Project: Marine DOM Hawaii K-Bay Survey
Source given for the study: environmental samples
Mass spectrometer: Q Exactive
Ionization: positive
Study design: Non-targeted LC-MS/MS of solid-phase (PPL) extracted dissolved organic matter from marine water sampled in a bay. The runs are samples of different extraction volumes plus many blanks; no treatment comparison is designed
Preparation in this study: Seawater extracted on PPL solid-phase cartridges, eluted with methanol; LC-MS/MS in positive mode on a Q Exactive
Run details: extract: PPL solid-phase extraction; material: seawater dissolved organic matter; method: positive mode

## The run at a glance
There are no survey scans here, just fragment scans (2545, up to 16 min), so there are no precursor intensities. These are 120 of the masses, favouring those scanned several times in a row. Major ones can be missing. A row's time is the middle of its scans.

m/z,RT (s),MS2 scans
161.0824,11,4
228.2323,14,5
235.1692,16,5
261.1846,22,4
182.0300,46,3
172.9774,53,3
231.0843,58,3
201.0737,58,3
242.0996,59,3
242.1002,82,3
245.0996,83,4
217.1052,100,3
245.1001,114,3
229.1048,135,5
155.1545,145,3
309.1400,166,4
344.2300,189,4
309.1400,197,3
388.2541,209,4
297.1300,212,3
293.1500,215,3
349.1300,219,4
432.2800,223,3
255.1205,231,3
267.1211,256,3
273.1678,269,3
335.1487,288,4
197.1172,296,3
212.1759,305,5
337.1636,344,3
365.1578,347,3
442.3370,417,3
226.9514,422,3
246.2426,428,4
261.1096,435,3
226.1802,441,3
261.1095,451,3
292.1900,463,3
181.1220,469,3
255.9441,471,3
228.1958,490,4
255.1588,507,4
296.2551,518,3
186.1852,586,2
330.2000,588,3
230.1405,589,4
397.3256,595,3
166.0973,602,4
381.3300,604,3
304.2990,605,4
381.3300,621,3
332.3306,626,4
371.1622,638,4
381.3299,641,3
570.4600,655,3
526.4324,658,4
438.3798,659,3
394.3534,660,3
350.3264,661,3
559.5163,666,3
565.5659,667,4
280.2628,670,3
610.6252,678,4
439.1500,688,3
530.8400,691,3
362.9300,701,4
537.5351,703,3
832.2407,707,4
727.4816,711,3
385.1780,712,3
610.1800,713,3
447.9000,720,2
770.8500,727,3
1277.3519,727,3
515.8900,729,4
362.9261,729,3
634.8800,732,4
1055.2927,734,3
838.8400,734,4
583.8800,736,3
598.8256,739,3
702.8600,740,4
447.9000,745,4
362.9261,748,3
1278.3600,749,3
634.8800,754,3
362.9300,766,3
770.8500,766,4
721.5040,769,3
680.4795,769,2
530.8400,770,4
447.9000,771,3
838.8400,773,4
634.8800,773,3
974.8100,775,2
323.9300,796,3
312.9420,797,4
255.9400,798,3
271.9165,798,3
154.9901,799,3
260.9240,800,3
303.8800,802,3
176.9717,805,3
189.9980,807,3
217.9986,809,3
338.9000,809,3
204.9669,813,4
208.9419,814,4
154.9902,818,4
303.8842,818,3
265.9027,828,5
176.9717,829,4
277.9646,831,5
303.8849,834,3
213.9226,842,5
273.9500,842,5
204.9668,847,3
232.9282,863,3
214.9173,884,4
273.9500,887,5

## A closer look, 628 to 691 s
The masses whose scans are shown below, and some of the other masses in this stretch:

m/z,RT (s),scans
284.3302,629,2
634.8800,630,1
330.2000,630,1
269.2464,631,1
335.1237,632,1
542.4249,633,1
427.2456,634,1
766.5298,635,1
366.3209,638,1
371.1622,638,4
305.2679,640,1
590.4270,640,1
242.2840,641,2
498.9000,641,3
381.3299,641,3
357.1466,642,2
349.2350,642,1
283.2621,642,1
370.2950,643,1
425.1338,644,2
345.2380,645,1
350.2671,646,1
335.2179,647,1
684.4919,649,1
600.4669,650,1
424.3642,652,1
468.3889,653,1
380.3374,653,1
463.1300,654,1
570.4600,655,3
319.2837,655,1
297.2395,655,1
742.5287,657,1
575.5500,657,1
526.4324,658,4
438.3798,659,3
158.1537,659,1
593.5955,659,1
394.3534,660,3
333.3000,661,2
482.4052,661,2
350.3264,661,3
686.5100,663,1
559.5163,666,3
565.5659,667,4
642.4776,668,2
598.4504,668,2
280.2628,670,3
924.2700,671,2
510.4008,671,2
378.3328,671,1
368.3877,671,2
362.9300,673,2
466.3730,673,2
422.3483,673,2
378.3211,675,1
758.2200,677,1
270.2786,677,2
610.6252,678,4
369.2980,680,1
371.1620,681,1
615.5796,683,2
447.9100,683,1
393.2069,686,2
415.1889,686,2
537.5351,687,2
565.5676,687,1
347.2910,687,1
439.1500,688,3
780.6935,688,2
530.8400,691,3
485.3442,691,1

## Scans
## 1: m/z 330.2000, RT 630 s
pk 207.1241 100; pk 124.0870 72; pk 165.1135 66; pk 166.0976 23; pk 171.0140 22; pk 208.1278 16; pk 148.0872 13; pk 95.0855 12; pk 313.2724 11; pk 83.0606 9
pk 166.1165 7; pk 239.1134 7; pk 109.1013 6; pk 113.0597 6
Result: Formula: undetermined. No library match.

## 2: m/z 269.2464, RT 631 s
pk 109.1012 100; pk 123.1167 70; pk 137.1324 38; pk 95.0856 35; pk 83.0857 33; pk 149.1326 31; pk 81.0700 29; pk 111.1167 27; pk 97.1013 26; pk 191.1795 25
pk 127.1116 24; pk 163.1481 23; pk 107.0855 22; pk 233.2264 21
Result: C17H33O2+; most likely C17H32O2 as [M+H]+. No structure assigned.
Chance of each structure for C17H32O2 [M+H]+:
  CC(O)CC1C(C)(O)CCC2C(C)(C)CCCC21C: 16%
  other: 84%
Assigned peaks:
  81.0700 = C6H9+
  83.0857 = C6H11+
  95.0856 = C7H11+
  97.1013 = C7H13+
  107.0855 = C8H11+
  109.1012 = C8H13+
  111.1167 = C8H15+
  123.1167 = C9H15+
  127.1116 = C8H15O+
  137.1324 = C10H17+
  191.1795 = C14H23+
  233.2264 = C17H29+ loss of 2 H2O

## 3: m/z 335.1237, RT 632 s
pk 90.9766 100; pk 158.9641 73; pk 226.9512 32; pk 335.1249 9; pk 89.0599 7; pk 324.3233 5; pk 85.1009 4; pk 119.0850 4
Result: Composition C19H20NaO4+; not identified further. Another ion of the same compound would help confirm this. Some main peaks are unassigned, so the spectrum may be mixed.

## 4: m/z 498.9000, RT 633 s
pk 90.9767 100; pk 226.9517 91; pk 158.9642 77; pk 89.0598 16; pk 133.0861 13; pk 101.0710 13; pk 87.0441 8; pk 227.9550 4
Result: Reads as salt cluster ion.

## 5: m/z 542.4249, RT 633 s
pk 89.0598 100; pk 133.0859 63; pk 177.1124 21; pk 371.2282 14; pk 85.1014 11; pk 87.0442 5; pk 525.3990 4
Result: Level 3: related to the [M+NH4]+ ion of Polidocanol, CCCCCCCCCCCCOCCOCCOCCOCCOCCOCCOCCOCCOCCO, with -C3H6O (-58.0419 Da). So [M+NH4]+ of C27H56O9. The formula is firmer than the structure.
Assigned peaks:
  85.1014 = C6H13+
  87.0442 = C4H7O2+
  89.0598 = C4H9O2+
  133.0859 = C6H13O3+
  177.1124 = C8H17O4+
  371.2282 = C16H35O9+
  525.3990 = C27H57O9+ loss of NH3

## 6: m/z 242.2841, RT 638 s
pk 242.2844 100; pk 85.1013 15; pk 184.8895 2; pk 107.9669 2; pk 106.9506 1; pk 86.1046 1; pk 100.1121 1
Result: Composition C16H36N+; not identified further.
Assigned peaks:
  85.1013 = C6H13+
  100.1121 = C6H14N+
  242.2844 = C16H36N+ (precursor)

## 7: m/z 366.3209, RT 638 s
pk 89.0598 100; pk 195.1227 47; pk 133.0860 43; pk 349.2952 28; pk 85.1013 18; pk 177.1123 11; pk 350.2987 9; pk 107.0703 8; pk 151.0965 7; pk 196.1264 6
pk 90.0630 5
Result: C19H44NO5+; most likely C19H40O5 as [M+NH4]+. No structure assigned. Likely class: Organooxygen compounds.
Chance of each structure for C19H40O5 [M+NH4]+:
  2-[2-[2-(2-undecoxyethoxy)ethoxy]ethoxy]ethanol, CCCCCCCCCCCOCCOCCOCCOCCO: 49%
  other: 51%
Assigned peaks:
  85.1013 = C6H13+
  107.0703 = C4H11O3+
  151.0965 = C6H15O4+
  195.1227 = C8H19O5+
  349.2952 = C19H41O5+ loss of NH3

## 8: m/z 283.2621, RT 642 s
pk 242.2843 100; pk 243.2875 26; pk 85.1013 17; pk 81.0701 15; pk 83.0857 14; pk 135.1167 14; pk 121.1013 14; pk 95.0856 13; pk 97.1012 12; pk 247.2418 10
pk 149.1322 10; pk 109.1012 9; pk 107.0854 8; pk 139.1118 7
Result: C18H35O2+; most likely C18H34O2 as [M+H]+. No structure assigned. Some main peaks are unassigned, so the spectrum may be mixed.

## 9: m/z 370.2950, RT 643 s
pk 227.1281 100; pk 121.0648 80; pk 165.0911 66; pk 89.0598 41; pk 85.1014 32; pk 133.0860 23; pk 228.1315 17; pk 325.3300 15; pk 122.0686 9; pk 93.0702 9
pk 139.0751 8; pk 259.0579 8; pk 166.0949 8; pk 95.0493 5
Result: C21H40NO4+; most likely C21H36O4 as [M+NH4]+. No structure assigned.
Chance of each structure for C21H36O4 [M+NH4]+:
  CCCCCCC(C)(C)c1ccc(OCCOCCOCCO)cc1: 29%
  other: 71%
Assigned peaks:
  85.1014 = C6H13+
  93.0702 = C7H9+
  95.0493 = C6H7O+
  121.0648 = C8H9O+
  139.0751 = C8H11O2+
  165.0911 = C10H13O2+
  227.1281 = C12H19O4+

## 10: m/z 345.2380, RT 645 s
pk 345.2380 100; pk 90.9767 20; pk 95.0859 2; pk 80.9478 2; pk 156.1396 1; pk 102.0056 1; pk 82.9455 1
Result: Formula: undetermined. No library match.

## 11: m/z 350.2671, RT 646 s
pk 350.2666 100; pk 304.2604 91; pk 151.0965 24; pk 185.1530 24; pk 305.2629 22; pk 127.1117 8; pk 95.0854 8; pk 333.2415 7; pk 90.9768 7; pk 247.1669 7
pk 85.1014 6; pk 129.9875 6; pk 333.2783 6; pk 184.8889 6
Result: Composition C19H37NNaO3+; not identified further. Another ion of the same compound would help confirm this.
Assigned peaks:
  85.1014 = C6H13+
  95.0854 = C7H11+
  127.1117 = C8H15O+
  185.1530 = C11H21O2+
  247.1669 = C14H24NaO2+
  304.2604 = C18H35NNaO+ loss of CH2O2
  333.2415 = C19H34NaO3+ loss of NH3
  350.2666 = C19H37NNaO3+ (precursor)

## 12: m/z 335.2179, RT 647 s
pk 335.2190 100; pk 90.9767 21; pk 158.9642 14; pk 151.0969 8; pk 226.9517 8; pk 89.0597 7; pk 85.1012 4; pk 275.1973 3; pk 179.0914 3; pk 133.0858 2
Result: Mass differences fit C2H4O2 to 275.1973. Formula: undetermined. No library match.

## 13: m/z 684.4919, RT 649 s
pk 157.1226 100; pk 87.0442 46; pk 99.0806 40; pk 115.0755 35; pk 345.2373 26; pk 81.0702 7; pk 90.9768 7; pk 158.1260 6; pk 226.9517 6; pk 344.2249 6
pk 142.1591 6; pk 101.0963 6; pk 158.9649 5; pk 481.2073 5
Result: Formula: undetermined. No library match.

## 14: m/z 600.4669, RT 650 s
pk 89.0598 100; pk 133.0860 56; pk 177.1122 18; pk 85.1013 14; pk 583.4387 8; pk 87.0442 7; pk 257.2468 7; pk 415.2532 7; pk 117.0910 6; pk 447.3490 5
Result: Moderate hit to Polidocanol, CCCCCCCCCCCCOCCOCCOCCOCCOCCOCCOCCOCCOCCO; C30H62O10 as [M+NH4]+. The formula is firmer than the structure. Chain isomers are possible.
Assigned peaks:
  85.1013 = C6H13+
  87.0442 = C4H7O2+
  89.0598 = C4H9O2+
  117.0910 = C6H13O2+
  133.0860 = C6H13O3+
  177.1122 = C8H17O4+
  257.2468 = C16H33O2+
  415.2532 = C18H39O10+
  583.4387 = C30H63O10+ loss of NH3

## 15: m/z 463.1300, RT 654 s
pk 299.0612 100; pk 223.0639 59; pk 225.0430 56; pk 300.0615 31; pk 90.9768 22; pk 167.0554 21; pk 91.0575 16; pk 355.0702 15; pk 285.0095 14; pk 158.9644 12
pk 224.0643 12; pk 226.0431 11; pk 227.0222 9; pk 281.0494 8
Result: Reads as siloxane background ion.

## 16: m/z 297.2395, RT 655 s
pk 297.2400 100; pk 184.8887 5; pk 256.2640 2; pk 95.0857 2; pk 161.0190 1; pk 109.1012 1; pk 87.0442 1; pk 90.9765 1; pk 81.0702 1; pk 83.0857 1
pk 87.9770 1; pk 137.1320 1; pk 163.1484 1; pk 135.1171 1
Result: Ion formula probably C18H33O3+. This scan alone may not settle the call.

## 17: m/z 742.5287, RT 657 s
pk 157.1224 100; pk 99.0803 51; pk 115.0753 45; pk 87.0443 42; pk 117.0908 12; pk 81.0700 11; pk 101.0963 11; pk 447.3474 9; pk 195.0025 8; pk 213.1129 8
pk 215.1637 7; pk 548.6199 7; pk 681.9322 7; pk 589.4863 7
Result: C37H76NO13+; most likely C37H72O13 as [M+NH4]+. No structure assigned.
Assigned peaks:
  81.0700 = C6H9+
  87.0443 = C4H7O2+
  99.0803 = C6H11O+
  101.0963 = C6H13O+
  115.0753 = C6H11O2+
  117.0908 = C6H13O2+
  157.1224 = C9H17O2+
  213.1129 = C11H17O4+
  215.1637 = C12H23O3+

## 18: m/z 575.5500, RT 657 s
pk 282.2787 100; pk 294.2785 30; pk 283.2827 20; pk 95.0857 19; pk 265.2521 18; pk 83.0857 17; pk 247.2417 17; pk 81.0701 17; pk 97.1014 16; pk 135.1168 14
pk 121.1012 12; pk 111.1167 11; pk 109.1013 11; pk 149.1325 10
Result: Tentatively N-[[[(E)-octadec-9-enoyl]amino]methyl]octadec-9-enamide, CCCCCCCCC=CCCCCCCCC(=O)NCNC(=O)CCCCCCCC=CCCCCCCCC or a related isomer (C37H70N2O2, [M+H]+).
Chance of each structure for C37H70N2O2 [M+H]+:
  N-[[[(E)-octadec-9-enoyl]amino]methyl]octadec-9-enamide, CCCCCCCCC=CCCCCCCCC(=O)NCNC(=O)CCCCCCCC=CCCCCCCCC: 43%
  other: 57%
Assigned peaks:
  81.0701 = C6H9+
  83.0857 = C6H11+
  95.0857 = C7H11+
  97.1014 = C7H13+
  109.1013 = C8H13+
  111.1167 = C8H15+
  121.1012 = C9H13+
  135.1168 = C10H15+
  149.1325 = C11H17+
  247.2417 = C18H31+
  265.2521 = C18H33O+
  282.2787 = C18H36NO+
  294.2785 = C19H36NO+

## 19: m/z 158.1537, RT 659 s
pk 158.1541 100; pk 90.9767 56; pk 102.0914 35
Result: C9H20NO+; most likely C9H19NO as [M+H]+. No structure assigned.

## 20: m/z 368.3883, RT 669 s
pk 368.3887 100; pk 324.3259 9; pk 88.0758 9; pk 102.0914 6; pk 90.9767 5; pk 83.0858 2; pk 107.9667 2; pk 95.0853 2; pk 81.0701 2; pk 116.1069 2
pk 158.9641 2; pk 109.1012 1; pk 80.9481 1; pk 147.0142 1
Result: Ion formula probably C24H50NO+.
Assigned peaks:
  81.0701 = C6H9+
  83.0858 = C6H11+
  88.0758 = C4H10NO+
  95.0853 = C7H11+
  102.0914 = C5H12NO+
  109.1012 = C8H13+
  116.1069 = C6H14NO+
  324.3259 = C21H42NO+ loss of C3H8
  368.3887 = C24H50NO+ (precursor)

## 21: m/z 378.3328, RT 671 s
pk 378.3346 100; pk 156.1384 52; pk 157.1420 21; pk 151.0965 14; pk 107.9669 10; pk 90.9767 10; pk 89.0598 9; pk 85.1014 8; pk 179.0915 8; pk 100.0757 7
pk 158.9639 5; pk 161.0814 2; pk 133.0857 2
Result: C22H45NNaO2+; most likely C22H45NO2 as [M+Na]+. No structure assigned. Another ion of the same compound would help confirm this.
Assigned peaks:
  85.1014 = C6H13+
  100.0757 = C5H10NO+
  156.1384 = C9H18NO+
  378.3346 = C22H45NNaO2+ (precursor)

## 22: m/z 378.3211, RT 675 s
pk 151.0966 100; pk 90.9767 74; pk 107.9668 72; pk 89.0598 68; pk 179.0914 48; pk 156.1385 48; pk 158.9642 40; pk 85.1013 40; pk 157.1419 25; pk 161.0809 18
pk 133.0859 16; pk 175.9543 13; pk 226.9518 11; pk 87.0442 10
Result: Ion formula probably C20H44NO5+. The call may need more than this one scan.
Assigned peaks:
  85.1013 = C6H13+
  87.0442 = C4H7O2+
  151.0966 = C6H15O4+
  156.1385 = C9H18NO+
  161.0809 = C7H13O4+
  179.0914 = C7H15O5+

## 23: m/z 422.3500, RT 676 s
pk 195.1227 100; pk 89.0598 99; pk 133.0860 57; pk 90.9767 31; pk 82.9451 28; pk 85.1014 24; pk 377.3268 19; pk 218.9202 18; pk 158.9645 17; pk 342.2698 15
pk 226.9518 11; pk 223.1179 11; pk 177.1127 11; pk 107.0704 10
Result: C22H48NO6+; most likely C22H44O6 as [M+NH4]+. No structure assigned.
Chance of each structure for C22H44O6 [M+NH4]+:
  CCCCCCCCCCCCCOCCOCCOCCOCCOC=O (in silico): 12%
  other: 88%
Assigned peaks:
  85.1014 = C6H13+
  107.0704 = C4H11O3+
  195.1227 = C8H19O5+
  223.1179 = C9H19O6+
  377.3268 = C21H45O5+ loss of CH3NO

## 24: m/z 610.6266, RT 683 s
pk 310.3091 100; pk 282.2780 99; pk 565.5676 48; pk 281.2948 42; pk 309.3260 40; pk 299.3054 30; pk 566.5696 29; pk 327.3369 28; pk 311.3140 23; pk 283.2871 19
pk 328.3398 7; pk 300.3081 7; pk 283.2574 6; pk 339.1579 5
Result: Mass differences fit C2H7N to 565.5676. Tentative formulas, best first: C38H80N3O2+, score 0.08. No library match.

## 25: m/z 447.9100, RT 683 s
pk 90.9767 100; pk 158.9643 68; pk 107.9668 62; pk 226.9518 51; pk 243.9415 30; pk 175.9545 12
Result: Reads as inorganic or metal-containing ion.

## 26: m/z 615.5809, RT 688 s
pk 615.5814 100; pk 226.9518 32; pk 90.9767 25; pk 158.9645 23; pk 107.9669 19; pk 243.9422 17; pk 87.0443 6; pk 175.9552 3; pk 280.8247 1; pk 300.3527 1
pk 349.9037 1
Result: Reads as inorganic or metal-containing ion.

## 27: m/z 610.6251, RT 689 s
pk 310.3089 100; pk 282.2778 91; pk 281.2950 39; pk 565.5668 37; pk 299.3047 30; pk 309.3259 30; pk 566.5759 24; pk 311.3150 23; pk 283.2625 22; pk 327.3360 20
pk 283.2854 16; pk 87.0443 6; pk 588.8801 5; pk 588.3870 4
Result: Ion formula probably C38H80N3O2+. Another ion of the same compound would help confirm this.
Assigned peaks:
  87.0443 = C4H7O2+
  281.2950 = C18H37N2+
  282.2778 = C18H36NO+
  283.2625 = C18H35O2+
  299.3047 = C18H39N2O+
  309.3259 = C20H41N2+
  310.3089 = C20H40NO+
  327.3360 = C20H43N2O+
  565.5668 = C36H73N2O2+ loss of C2H7N

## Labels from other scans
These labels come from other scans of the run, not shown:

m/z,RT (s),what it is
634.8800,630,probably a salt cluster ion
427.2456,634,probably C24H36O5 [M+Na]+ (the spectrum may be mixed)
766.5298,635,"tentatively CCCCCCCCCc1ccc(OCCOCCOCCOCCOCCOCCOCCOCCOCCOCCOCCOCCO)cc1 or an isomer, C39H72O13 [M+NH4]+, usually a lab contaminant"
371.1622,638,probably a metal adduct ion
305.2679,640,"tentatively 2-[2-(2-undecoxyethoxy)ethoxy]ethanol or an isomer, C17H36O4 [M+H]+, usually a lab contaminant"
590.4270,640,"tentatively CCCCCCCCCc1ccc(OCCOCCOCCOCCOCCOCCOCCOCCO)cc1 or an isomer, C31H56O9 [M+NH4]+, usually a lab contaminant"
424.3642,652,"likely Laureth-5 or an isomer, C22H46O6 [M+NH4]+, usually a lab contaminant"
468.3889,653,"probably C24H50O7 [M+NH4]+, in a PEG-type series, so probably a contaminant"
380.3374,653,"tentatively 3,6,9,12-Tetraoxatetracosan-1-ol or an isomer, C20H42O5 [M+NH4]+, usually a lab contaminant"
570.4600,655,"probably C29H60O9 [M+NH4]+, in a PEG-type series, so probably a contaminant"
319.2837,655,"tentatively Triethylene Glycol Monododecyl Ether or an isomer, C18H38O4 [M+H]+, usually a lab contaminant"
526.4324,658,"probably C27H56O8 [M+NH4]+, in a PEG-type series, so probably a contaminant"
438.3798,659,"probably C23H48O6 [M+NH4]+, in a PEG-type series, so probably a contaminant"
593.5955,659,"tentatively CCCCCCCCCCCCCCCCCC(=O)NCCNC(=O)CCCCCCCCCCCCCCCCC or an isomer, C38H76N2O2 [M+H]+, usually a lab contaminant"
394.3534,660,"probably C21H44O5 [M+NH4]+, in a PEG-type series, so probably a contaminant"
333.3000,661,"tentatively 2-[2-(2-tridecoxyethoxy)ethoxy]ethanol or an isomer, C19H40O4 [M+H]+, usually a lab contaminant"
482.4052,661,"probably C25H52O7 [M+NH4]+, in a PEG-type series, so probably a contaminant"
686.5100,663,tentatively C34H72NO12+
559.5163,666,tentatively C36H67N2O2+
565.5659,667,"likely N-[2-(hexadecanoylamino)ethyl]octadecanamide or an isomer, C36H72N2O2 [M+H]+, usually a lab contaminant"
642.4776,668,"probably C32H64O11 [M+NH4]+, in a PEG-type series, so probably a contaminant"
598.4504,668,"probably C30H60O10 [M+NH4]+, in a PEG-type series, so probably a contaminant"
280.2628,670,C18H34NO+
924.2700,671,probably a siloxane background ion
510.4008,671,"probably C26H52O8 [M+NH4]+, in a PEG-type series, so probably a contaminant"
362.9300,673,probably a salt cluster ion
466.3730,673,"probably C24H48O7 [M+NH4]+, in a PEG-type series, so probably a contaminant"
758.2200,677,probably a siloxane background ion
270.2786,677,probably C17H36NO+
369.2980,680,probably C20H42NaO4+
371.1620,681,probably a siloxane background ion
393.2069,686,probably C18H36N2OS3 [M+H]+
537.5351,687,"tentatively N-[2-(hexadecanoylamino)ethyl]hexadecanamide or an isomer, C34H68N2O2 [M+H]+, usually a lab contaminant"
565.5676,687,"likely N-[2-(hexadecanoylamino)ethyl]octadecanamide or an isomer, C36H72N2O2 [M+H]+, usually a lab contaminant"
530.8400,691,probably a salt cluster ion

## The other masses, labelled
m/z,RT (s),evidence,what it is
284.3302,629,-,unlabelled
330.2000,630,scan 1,unlabelled
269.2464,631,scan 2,probably C17H32O2 [M+H]+
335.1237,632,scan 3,probably C19H20NaO4+ (the spectrum may be mixed)
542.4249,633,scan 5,probably C27H56O9 [M+NH4]+
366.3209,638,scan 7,probably C19H40O5 [M+NH4]+
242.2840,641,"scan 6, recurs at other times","C16H36N+ (perhaps background, or a peak's tail)"
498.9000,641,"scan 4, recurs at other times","probably a salt cluster ion (perhaps background, or a peak's tail)"
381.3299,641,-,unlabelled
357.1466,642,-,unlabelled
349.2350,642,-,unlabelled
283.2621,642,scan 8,probably C18H34O2 [M+H]+ (the spectrum may be mixed)
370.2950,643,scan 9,probably C21H36O4 [M+NH4]+
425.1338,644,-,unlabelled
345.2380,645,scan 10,unlabelled
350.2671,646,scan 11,probably C19H37NNaO3+
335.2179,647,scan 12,unlabelled
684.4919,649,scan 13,unlabelled
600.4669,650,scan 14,"tentatively Polidocanol or an isomer, C30H62O10 [M+NH4]+, usually a lab contaminant"
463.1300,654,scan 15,probably a siloxane background ion
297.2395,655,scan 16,tentatively C18H33O3+
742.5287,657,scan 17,probably C37H72O13 [M+NH4]+
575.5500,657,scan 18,"tentatively N-[[[(E)-octadec-9-enoyl]amino]methyl]octadec-9-enamide or an isomer, C37H70N2O2 [M+H]+, usually a lab contaminant"
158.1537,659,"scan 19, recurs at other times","probably C9H19NO [M+H]+ (perhaps background, or a peak's tail)"
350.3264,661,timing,"probably [M+NH4]+ of the molecule that gives 333.3000 (tentatively 2-[2-(2-tridecoxyethoxy)ethoxy]ethanol or an isomer), usually a lab contaminant"
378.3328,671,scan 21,probably C22H45NO2 [M+Na]+
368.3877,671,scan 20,tentatively C24H50NO+
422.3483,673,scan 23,"probably C22H44O6 [M+NH4]+, in a PEG-type series, so probably a contaminant"
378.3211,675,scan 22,"tentatively C20H44NO5+, in a PEG-type series, so probably a contaminant"
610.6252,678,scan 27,tentatively C38H80N3O2+
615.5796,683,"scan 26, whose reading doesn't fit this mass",unlabelled
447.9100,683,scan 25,probably an inorganic or metal-containing ion
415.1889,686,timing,probably [M+Na]+ of the molecule that gives 393.2069 (C18H36N2OS3)
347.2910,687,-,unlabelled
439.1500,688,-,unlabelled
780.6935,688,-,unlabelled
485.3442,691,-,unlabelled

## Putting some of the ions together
- At 661 s, 2 masses probably come from one molecule, tentatively 2-[2-(2-tridecoxyethoxy)ethoxy]ethanol or an isomer (C19H40O4), usually a lab contaminant: 333.3000 [M+H]+ and 350.3264 [M+NH4]+.
- At 686 s, 2 masses probably come from one molecule, C18H36N2OS3: 393.2069 [M+H]+ and 415.1889 [M+Na]+.